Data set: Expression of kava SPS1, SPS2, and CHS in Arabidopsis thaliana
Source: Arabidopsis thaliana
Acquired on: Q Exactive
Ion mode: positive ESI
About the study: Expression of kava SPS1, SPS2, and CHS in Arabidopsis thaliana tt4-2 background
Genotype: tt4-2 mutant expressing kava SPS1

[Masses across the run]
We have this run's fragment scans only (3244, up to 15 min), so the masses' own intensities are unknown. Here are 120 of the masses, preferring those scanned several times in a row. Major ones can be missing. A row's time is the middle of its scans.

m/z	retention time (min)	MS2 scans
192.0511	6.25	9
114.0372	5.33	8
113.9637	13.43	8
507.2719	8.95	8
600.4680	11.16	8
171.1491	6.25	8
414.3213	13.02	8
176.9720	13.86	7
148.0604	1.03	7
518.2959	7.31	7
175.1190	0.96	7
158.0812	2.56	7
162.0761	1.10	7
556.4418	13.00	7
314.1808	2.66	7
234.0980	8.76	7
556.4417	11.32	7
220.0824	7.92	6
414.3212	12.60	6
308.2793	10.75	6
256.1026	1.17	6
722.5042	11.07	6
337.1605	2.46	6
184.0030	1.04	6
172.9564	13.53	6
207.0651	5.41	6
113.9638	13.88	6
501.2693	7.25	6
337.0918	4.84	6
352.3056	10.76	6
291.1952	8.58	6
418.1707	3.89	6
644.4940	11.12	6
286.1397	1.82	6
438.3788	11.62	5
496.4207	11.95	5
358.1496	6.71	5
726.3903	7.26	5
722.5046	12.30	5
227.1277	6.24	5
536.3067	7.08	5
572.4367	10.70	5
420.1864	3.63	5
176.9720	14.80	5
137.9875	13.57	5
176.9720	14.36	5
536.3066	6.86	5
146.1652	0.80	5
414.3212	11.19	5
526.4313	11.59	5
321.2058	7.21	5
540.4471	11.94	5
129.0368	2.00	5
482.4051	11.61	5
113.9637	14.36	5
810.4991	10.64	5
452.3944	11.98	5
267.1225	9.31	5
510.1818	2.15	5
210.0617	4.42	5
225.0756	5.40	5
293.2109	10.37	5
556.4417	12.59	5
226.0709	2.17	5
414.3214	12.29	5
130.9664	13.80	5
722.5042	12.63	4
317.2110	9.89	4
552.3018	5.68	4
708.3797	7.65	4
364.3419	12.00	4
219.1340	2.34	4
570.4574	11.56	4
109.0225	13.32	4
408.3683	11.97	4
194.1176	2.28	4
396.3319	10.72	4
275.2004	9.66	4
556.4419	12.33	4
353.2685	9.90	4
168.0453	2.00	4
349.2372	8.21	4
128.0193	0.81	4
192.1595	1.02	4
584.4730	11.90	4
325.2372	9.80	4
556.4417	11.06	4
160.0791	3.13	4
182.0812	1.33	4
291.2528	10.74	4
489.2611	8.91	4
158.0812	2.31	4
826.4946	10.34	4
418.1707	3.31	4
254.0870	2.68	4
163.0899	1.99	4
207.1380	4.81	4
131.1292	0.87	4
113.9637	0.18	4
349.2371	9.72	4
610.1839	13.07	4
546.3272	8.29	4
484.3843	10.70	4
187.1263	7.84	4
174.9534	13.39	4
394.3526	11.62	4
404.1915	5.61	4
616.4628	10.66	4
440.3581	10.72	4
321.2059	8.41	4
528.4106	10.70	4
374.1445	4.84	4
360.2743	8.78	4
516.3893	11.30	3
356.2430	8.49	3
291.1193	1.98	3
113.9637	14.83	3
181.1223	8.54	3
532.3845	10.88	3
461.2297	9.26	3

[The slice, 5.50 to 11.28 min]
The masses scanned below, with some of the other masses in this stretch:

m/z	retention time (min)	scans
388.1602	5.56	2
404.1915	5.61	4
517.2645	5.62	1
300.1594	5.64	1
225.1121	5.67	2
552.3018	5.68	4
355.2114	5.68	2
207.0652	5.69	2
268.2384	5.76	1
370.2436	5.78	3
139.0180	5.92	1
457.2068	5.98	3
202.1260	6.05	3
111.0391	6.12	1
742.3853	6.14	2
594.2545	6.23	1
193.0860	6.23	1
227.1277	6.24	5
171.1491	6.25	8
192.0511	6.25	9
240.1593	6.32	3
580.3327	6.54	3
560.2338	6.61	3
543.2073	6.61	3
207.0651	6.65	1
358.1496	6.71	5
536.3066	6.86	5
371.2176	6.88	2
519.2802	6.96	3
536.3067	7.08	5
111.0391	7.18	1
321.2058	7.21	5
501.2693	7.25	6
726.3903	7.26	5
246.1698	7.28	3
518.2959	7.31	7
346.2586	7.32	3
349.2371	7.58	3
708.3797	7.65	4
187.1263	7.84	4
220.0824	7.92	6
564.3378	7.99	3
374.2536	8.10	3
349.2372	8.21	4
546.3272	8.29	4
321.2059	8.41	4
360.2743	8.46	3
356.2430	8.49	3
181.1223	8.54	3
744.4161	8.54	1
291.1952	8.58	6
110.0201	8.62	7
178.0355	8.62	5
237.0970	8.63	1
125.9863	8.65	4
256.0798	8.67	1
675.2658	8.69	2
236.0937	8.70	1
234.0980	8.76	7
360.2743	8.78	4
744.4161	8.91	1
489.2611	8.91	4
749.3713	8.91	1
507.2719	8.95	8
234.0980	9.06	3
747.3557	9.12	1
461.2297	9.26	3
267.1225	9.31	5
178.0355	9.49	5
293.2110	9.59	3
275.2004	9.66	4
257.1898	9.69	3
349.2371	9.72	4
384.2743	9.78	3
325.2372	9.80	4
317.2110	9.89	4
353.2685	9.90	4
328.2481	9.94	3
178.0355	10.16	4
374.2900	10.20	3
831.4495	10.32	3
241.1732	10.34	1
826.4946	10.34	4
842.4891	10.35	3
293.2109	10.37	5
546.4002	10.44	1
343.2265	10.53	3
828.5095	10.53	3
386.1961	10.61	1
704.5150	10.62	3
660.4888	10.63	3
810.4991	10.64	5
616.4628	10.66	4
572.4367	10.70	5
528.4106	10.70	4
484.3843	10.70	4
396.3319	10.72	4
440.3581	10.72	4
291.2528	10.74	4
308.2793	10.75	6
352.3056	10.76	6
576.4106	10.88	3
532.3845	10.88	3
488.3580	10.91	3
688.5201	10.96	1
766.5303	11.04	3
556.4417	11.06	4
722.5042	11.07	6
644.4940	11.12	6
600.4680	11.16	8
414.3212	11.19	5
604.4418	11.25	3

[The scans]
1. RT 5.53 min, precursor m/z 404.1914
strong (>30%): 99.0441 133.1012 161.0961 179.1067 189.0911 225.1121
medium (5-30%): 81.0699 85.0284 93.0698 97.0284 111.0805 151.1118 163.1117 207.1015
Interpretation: Likely formula C18H26O9 ([M+NH4]+, ion C18H30NO9+). (p = 1.00)

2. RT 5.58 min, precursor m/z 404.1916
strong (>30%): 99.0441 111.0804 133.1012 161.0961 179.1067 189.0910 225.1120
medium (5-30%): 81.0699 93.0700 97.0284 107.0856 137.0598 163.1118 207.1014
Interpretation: Likely formula C18H26O9 ([M+NH4]+, ion C18H30NO9+). (p = 1.00)

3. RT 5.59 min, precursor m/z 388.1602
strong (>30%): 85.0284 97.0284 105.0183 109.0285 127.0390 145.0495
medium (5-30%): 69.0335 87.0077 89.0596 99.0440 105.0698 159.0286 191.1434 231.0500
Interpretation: The ion is C17H26NO9+. (p = 1.00)

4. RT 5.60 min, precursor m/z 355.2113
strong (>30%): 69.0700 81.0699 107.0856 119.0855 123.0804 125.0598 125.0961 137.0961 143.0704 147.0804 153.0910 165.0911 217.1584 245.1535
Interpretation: A weak lead: MG 16:4;O2, C19H30O6, [M+H]+. (p = 0.54)

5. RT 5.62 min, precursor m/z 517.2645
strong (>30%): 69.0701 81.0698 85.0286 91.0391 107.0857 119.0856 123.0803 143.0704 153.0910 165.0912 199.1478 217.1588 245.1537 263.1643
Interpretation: Tentative composition C25H41O11+. (p = 0.78)

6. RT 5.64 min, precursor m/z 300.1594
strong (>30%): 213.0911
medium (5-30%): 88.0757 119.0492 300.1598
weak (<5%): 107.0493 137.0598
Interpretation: Likely formula C18H21NO3 ([M+H]+, ion C18H22NO3+). (p = 0.99)

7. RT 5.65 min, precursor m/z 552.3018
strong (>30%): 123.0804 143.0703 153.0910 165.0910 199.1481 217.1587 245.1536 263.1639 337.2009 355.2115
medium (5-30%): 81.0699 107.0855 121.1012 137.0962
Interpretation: Likely formula C25H42O12 ([M+NH4]+, ion C25H46NO12+). (p = 0.99)

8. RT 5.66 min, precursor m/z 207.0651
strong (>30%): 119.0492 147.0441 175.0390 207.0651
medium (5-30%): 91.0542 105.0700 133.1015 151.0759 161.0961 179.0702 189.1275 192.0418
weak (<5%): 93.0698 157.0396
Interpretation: The ion is C11H11O4+. (p = 1.00)

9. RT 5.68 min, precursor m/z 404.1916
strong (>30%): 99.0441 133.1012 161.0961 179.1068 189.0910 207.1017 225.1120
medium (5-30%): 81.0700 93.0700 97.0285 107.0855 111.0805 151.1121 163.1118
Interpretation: Likely formula C18H26O9 ([M+NH4]+, ion C18H30NO9+). (p = 1.00)

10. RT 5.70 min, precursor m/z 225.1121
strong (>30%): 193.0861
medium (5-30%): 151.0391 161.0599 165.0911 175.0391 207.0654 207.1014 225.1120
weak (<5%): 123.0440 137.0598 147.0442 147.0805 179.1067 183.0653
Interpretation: The ion is C12H17O4+. (p = 1.00)

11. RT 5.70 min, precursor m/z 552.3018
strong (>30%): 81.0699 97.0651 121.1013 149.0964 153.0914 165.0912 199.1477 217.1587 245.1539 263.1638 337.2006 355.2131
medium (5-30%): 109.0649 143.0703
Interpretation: Likely formula C25H42O12 ([M+NH4]+, ion C25H46NO12+). (p = 0.97)

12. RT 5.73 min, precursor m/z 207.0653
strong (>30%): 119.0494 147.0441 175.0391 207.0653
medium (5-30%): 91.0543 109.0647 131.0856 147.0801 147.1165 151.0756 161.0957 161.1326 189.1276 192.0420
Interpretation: The ion is C11H11O4+. (p = 1.00)

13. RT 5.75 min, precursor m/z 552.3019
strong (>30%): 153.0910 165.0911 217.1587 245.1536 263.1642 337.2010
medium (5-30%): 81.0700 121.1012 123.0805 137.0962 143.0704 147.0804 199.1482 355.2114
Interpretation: Likely formula C25H42O12 ([M+NH4]+, ion C25H46NO12+). (p = 0.99)

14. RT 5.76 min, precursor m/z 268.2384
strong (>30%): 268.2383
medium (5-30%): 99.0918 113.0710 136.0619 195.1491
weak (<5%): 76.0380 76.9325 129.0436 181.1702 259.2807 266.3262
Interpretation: By mass alone: 113.0710 C5H9N2O+, 99.0918 C5H11N2+. No formula scored well. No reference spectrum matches.

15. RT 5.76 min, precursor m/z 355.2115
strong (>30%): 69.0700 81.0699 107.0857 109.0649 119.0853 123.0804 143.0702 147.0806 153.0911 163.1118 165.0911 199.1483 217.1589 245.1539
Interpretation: The ion is C19H31O6+. (p = 0.97)

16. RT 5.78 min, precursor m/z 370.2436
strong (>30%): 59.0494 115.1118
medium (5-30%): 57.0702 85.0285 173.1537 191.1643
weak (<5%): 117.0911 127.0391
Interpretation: Likely formula C16H32O8 ([M+NH4]+, ion C16H36NO8+). (p = 0.99).
Possible structures for C16H32O8 [M+NH4]+ (probability): 17% CCCCOCC(C)OCC(C)OC1OC(CO)C(O)C(O)C1O (in silico); 83% something else

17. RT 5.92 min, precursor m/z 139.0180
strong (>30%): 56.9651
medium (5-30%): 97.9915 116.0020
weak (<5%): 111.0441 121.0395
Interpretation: Likely calcium adduct ion: CaC4H7N2O+. (p = 0.92)

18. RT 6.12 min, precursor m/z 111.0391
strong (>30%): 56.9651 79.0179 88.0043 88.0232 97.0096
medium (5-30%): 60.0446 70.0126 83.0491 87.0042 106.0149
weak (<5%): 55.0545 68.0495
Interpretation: By mass alone: 60.0446 C2H6NO+. No formula scored well. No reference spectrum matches.

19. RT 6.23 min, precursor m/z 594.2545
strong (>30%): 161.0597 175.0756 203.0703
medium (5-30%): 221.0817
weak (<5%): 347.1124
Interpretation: Likely formula C29H36O12 ([M+NH4]+, ion C29H40NO12+). (p = 0.85)

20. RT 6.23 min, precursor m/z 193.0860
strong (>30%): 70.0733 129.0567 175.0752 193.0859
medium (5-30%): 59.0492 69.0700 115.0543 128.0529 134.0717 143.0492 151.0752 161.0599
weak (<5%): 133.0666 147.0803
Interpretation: Mass differences fit H2O to 175.0752, CH4O to 161.0599, C2H2O to 151.0752. Likely formula C11H12O3 ([M+H]+, ion C11H13O3+). (p = 0.86).
Possible structures for C11H12O3 [M+H]+ (probability): 36% Dehydrozingerone, COc1cc(C=CC(C)=O)ccc1O; 7% Nodulisporone, COc1cccc2c1C(=O)CCC2O; 6% 4-(3-hydroxy-4-methoxyphenyl)but-3-en-2-one, COc1ccc(C=CC(C)=O)cc1O; 51% something else

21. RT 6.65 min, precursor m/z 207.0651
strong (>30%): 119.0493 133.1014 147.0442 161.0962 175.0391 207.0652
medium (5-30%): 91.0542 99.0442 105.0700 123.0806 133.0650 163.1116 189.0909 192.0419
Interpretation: Mass differences fit CH4O to 175.0391, C2H4O2 to 147.0442, C2H2O3 to 133.0650. Likely Sinapic acid, COc1cc(C=CC(=O)O)cc(OC)c1O or a close isomer (C11H12O5, [M+H-H2O]+). (p = 0.81).
Possible structures for C11H12O5 [M+H-H2O]+ (probability): 12% Sinapic acid, COc1cc(C=CC(=O)O)cc(OC)c1O; 4% 3-hydroxy-1-(4-hydroxy-3,5-dimethoxyphenyl)prop-2-en-1-one, COc1cc(C(=O)C=CO)cc(OC)c1O; 84% something else

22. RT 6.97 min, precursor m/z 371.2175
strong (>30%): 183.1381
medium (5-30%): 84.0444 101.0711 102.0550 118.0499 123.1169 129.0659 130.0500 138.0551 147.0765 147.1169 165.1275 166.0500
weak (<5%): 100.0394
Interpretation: Likely formula C18H30N2O6 ([M+H]+, ion C18H31N2O6+). (p = 0.81)

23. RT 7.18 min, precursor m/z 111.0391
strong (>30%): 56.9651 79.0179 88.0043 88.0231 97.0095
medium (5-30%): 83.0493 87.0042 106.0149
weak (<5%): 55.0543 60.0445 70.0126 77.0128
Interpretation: No formula scored well. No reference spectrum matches.

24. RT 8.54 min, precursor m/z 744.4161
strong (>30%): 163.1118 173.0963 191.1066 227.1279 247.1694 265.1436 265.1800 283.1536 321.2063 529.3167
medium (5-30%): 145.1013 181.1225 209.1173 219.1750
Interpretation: Likely formula C37H58O14 ([M+NH4]+, ion C37H62NO14+). (p = 0.82)

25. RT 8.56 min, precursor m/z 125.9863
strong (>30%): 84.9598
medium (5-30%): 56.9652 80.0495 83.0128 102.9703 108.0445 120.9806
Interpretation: Likely calcium adduct ion: CaC3H4NO2+. (p = 0.65)

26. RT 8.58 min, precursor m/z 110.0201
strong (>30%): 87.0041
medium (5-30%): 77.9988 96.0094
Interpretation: Reads as inorganic or metal-containing ion. (p = 0.92)

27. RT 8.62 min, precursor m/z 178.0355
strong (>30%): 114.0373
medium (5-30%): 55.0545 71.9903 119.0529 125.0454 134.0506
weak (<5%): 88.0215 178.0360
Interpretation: Likely sulforaphane, C[S+]([O-])CCCCN=C=S (C6H11NOS2, [M+H]+). (p = 0.77). Class: Sulfoxides.
Possible structures for C6H11NOS2 [M+H]+ (probability): 77% sulforaphane, C[S+]([O-])CCCCN=C=S; 23% something else

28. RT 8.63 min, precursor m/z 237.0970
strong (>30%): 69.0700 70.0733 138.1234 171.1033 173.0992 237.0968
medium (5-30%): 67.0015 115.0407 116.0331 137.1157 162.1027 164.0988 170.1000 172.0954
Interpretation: By mass alone: 162.1027 C9H12N3+, 69.0700 C5H9+. No formula scored well. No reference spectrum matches.

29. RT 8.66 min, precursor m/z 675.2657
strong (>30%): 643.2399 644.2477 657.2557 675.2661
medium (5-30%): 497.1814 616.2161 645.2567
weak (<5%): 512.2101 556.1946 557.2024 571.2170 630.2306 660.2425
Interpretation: Mass differences fit H2O to 657.2557, CH2O to 645.2567, CH4O to 643.2399. Tentative formulas, best first: C35H39N4O10+, score 0.36; C29H48NaO14S+, score 0.28. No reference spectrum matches.

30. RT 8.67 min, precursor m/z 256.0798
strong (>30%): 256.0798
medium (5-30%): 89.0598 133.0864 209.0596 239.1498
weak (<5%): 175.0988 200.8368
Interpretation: The ion is C10H19NNaOS2+. Another ion of the same compound would help confirm this.

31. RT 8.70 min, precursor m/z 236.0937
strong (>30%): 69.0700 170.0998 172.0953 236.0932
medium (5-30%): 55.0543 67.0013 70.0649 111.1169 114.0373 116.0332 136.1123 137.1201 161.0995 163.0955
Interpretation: By mass alone: 111.1169 C8H15+, 70.0649 C4H8N+, 69.0700 C5H9+, 55.0543 C4H7+. No formula scored well. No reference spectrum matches.

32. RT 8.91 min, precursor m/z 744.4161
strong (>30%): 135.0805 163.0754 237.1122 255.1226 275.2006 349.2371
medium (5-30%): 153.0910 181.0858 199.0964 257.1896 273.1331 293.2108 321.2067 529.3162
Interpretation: By mass alone: 153.0910 C9H13O2+, 135.0805 C9H11O+. Tentative formulas, best first: C37H62NO14+, score 0.69. If right, neutral C37H58O14, [M+NH4]+. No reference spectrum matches.

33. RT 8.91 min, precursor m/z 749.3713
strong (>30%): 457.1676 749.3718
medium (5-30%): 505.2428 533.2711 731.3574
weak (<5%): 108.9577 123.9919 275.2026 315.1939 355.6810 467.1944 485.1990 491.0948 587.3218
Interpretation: Tentative formulas, best first: C41H51F2N4O7+, score 0.43; C44H53ClF3N2O3+, score 0.14. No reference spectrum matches.

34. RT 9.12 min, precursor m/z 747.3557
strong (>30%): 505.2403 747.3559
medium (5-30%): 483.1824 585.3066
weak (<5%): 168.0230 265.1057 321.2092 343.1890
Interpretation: Likely formula C37H56O14 ([M+Na]+, ion C37H56NaO14+). Another ion of the same compound would help confirm this. (p = 0.86)

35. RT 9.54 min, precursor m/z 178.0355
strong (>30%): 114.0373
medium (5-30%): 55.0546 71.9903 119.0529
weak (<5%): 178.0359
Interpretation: [M+H]+ of C6H11NOS2; best candidate, uncertain: sulforaphane, C[S+]([O-])CCCCN=C=S. (p = 0.53).
Possible structures for C6H11NOS2 [M+H]+ (probability): 53% sulforaphane, C[S+]([O-])CCCCN=C=S; 47% something else

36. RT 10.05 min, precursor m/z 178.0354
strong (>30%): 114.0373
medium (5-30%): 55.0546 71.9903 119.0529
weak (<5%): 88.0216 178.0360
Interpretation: [M+H]+ of C6H11NOS2; best candidate, uncertain: sulforaphane, C[S+]([O-])CCCCN=C=S. (p = 0.53). Class: Sulfoxides.
Possible structures for C6H11NOS2 [M+H]+ (probability): 53% sulforaphane, C[S+]([O-])CCCCN=C=S; 47% something else

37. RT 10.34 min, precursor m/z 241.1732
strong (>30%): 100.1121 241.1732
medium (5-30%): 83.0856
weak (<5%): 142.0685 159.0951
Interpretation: Likely N,N'-Dicyclohexylthiourea, S=C(NC1CCCCC1)NC1CCCCC1 (C13H24N2S, [M+H]+). (p = 0.89).
Possible structures for C13H24N2S [M+H]+ (probability): 89% N,N'-Dicyclohexylthiourea, S=C(NC1CCCCC1)NC1CCCCC1; 11% something else

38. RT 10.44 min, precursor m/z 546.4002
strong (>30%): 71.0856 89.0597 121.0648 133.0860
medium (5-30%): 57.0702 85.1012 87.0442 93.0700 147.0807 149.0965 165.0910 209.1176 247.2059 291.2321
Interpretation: [M+NH4]+ of C29H52O8; best candidate, uncertain: CCCCCCCCCc1ccc(OCCOCCOCCOCCOCCOCCOCCO)cc1. (p = 0.52).
Possible structures for C29H52O8 [M+NH4]+ (probability): 52% CCCCCCCCCc1ccc(OCCOCCOCCOCCOCCOCCOCCO)cc1; 9% CCCCCCC(C)(C)c1ccc(OCCOCCOCCOCCOCCOCCOCCO)cc1; 4% CCC(C)CCC(CC)c1ccc(OCCOCCOCCOCCOCCOCCOCCO)cc1; 35% something else

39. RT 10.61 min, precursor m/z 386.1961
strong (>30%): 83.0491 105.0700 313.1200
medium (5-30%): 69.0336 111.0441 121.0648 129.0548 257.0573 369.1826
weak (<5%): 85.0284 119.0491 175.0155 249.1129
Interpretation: Likely formula C22H24O5 ([M+NH4]+, ion C22H28NO5+). (p = 0.86)

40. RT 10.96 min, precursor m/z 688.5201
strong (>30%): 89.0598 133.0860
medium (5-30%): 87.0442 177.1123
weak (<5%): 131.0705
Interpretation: Likely formula C34H70O12 ([M+NH4]+, ion C34H74NO12+). (p = 0.87). Class: Organooxygen compounds.
Possible structures for C34H70O12 [M+NH4]+ (probability): 36% CCCCCCCCCCCCOCCOCCOCCOCCOCCOCCOCCOCCOCCOCCOCCO; 4% CCCCCCCCCCC(C)OCCOCCOCCOCCOCCOCCOCCOCCOCCOCCOCCO (in silico); 60% something else

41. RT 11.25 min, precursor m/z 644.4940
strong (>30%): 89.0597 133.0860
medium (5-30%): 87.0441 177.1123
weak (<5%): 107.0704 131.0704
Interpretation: Likely formula C32H66O11 ([M+NH4]+, ion C32H70NO11+). (p = 0.88). Class: Organooxygen compounds.
Possible structures for C32H66O11 [M+NH4]+ (probability): 37% CCCCCCCCCCCCOCCOCCOCCOCCOCCOCCOCCOCCOCCOCCO; 6% CC(C)CC(C)CC(CC(C)C)OCCOCCOCCOCCOCCOCCOCCOCCOCCOCCO; 4% CCCCCCCCCCC(C)OCCOCCOCCOCCOCCOCCOCCOCCOCCOCCO (in silico); 53% something else

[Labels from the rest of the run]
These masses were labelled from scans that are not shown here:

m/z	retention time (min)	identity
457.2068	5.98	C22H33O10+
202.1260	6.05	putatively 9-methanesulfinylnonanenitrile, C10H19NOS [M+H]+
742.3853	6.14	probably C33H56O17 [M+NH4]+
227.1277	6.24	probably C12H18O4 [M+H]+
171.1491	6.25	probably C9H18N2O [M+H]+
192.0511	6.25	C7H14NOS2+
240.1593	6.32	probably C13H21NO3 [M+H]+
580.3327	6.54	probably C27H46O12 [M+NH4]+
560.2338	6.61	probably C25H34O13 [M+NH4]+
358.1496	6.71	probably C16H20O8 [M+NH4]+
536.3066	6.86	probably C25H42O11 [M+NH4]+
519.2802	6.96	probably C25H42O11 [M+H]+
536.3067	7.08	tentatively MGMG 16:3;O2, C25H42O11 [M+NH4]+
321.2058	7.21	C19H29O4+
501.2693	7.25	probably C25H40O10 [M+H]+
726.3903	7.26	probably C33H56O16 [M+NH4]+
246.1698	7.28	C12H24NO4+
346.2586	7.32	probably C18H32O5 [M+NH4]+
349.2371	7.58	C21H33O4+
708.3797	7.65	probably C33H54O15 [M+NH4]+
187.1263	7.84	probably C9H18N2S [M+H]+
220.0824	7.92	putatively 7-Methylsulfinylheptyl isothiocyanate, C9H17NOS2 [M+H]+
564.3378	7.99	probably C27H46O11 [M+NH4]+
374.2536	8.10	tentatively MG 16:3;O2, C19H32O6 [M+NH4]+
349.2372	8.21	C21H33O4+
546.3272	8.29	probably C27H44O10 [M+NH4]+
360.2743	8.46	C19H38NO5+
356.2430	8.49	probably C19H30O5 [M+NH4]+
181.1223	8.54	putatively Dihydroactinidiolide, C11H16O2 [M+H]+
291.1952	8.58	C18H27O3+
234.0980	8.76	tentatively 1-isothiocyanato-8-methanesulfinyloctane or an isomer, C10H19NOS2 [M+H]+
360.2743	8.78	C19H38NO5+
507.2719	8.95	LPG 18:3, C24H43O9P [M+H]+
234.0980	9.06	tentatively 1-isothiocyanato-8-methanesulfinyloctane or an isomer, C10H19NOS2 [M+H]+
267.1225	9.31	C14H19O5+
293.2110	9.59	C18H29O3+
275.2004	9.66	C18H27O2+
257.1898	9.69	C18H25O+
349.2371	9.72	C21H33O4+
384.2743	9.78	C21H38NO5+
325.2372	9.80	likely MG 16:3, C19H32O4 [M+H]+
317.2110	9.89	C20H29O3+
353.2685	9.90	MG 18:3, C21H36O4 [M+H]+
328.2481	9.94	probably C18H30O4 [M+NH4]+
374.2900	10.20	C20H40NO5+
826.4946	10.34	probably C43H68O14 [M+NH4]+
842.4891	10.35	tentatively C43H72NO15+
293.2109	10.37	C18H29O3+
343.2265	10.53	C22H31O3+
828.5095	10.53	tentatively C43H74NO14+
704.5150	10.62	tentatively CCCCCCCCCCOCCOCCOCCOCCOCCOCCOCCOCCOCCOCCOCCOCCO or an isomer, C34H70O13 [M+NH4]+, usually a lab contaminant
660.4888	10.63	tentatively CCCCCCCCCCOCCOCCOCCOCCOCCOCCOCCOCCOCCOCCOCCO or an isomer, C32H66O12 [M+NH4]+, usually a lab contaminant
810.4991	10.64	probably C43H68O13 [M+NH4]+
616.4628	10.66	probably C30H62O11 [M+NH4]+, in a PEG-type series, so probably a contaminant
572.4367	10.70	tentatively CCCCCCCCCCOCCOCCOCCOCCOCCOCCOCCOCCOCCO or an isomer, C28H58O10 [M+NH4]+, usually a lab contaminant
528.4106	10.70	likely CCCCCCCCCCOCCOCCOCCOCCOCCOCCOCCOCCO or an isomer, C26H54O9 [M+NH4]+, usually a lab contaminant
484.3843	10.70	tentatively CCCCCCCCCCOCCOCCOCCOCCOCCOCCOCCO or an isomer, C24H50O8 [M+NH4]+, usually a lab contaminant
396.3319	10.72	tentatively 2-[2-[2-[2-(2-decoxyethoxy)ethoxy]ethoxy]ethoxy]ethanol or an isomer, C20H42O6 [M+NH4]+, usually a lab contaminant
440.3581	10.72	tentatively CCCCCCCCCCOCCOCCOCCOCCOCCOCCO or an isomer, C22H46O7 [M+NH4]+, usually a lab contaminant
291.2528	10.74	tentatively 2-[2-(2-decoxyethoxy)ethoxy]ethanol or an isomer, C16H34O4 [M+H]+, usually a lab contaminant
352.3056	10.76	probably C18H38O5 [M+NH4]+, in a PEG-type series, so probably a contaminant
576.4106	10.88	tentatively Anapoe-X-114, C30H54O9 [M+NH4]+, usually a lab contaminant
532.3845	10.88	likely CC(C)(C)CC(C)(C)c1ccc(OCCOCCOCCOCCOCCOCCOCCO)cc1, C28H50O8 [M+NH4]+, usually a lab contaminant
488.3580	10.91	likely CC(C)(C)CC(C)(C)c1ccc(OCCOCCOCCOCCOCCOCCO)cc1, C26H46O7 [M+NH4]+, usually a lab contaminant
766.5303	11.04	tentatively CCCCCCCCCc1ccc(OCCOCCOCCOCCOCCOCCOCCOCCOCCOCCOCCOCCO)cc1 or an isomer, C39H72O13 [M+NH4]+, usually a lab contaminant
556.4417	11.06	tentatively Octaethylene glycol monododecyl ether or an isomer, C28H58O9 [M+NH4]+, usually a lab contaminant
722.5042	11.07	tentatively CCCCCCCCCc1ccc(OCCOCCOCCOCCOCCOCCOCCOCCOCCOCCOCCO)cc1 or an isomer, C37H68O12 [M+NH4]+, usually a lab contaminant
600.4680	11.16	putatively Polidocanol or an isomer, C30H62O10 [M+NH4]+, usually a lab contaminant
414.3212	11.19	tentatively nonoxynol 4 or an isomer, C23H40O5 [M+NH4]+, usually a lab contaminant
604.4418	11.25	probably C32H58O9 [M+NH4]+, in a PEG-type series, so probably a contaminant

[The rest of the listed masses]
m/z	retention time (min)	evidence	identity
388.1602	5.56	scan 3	C17H26NO9+
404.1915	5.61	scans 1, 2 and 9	probably C18H26O9 [M+NH4]+
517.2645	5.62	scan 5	tentatively C25H41O11+
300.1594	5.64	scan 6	probably C18H21NO3 [M+H]+
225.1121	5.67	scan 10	C12H17O4+
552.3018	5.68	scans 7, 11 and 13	probably C25H42O12 [M+NH4]+
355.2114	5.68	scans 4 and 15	tentatively MG 16:4;O2, C19H30O6 [M+H]+
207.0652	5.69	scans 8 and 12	C11H11O4+
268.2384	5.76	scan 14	unknown
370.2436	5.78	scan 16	probably C16H32O8 [M+NH4]+
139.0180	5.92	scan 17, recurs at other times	probably a calcium adduct ion (perhaps background, or a peak's tail)
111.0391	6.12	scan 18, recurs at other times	unknown (perhaps background, or a peak's tail)
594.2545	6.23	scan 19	probably C29H36O12 [M+NH4]+
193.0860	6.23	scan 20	probably C11H12O3 [M+H]+
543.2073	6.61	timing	probably [M+H]+ of the molecule that gives 560.2338 (C25H34O13)
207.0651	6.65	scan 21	likely Sinapic acid or an isomer, C11H12O5 [M+H-H2O]+
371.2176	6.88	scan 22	probably C18H30N2O6 [M+H]+
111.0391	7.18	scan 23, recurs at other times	unknown (perhaps background, or a peak's tail)
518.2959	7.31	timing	probably [M+NH4]+ of the molecule that gives 501.2693 (C25H40O10)
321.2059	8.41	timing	probably [M+H-H2O]+ of the molecule that gives 356.2430 (C19H30O5)
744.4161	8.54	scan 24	probably C37H58O14 [M+NH4]+
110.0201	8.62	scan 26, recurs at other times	probably an inorganic or metal-containing ion (perhaps background, or a peak's tail)
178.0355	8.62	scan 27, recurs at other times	likely sulforaphane, C6H11NOS2 [M+H]+ (perhaps background, or a peak's tail)
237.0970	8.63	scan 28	unknown
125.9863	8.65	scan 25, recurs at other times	probably a calcium adduct ion (perhaps background, or a peak's tail)
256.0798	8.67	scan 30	probably C10H19NNaOS2+
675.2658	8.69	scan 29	unknown
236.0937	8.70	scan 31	unknown
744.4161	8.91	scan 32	unknown
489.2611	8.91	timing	probably [M+H-H2O]+ of the molecule that gives 507.2719 (LPG 18:3)
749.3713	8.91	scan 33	unknown
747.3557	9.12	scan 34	probably C37H56O14 [M+Na]+
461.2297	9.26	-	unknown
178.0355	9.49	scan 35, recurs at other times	tentatively sulforaphane, C6H11NOS2 [M+H]+ (perhaps background, or a peak's tail)
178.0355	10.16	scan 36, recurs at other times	tentatively sulforaphane, C6H11NOS2 [M+H]+ (perhaps background, or a peak's tail)
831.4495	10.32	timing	probably [M+Na]+ of the molecule that gives 826.4946 (C43H68O14)
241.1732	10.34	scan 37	likely N,N'-Dicyclohexylthiourea, C13H24N2S [M+H]+, usually a lab contaminant
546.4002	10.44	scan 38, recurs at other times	tentatively CCCCCCCCCc1ccc(OCCOCCOCCOCCOCCOCCOCCO)cc1, C29H52O8 [M+NH4]+, usually a lab contaminant (perhaps background, or a peak's tail)
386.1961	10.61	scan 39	probably C22H24O5 [M+NH4]+
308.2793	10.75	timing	probably [M+NH4]+ of the molecule that gives 291.2528 (tentatively 2-[2-(2-decoxyethoxy)ethoxy]ethanol or an isomer), usually a lab contaminant
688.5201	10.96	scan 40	probably C34H70O12 [M+NH4]+
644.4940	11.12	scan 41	probably C32H66O11 [M+NH4]+

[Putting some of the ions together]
- At 6.61 min, 2 masses probably come from one molecule, C25H34O13: 560.2338 [M+NH4]+ and 543.2073 [M+H]+.
- At 7.25 min, 2 masses probably come from one molecule, C25H40O10: 501.2693 [M+H]+ and 518.2959 [M+NH4]+.
- At 8.49 min, 2 masses probably come from one molecule, C19H30O5: 356.2430 [M+NH4]+ and 321.2059 [M+H-H2O]+.
- At 8.95 min, 2 masses probably come from one molecule, LPG 18:3 (C24H43O9P): 507.2719 [M+H]+ and 489.2611 [M+H-H2O]+.
- At 10.34 min, 2 masses probably come from one molecule, C43H68O14: 826.4946 [M+NH4]+ and 831.4495 [M+Na]+.
- At 10.74 min, 2 masses probably come from one molecule, tentatively 2-[2-(2-decoxyethoxy)ethoxy]ethanol or an isomer (C16H34O4), usually a lab contaminant: 291.2528 [M+H]+ and 308.2793 [M+NH4]+.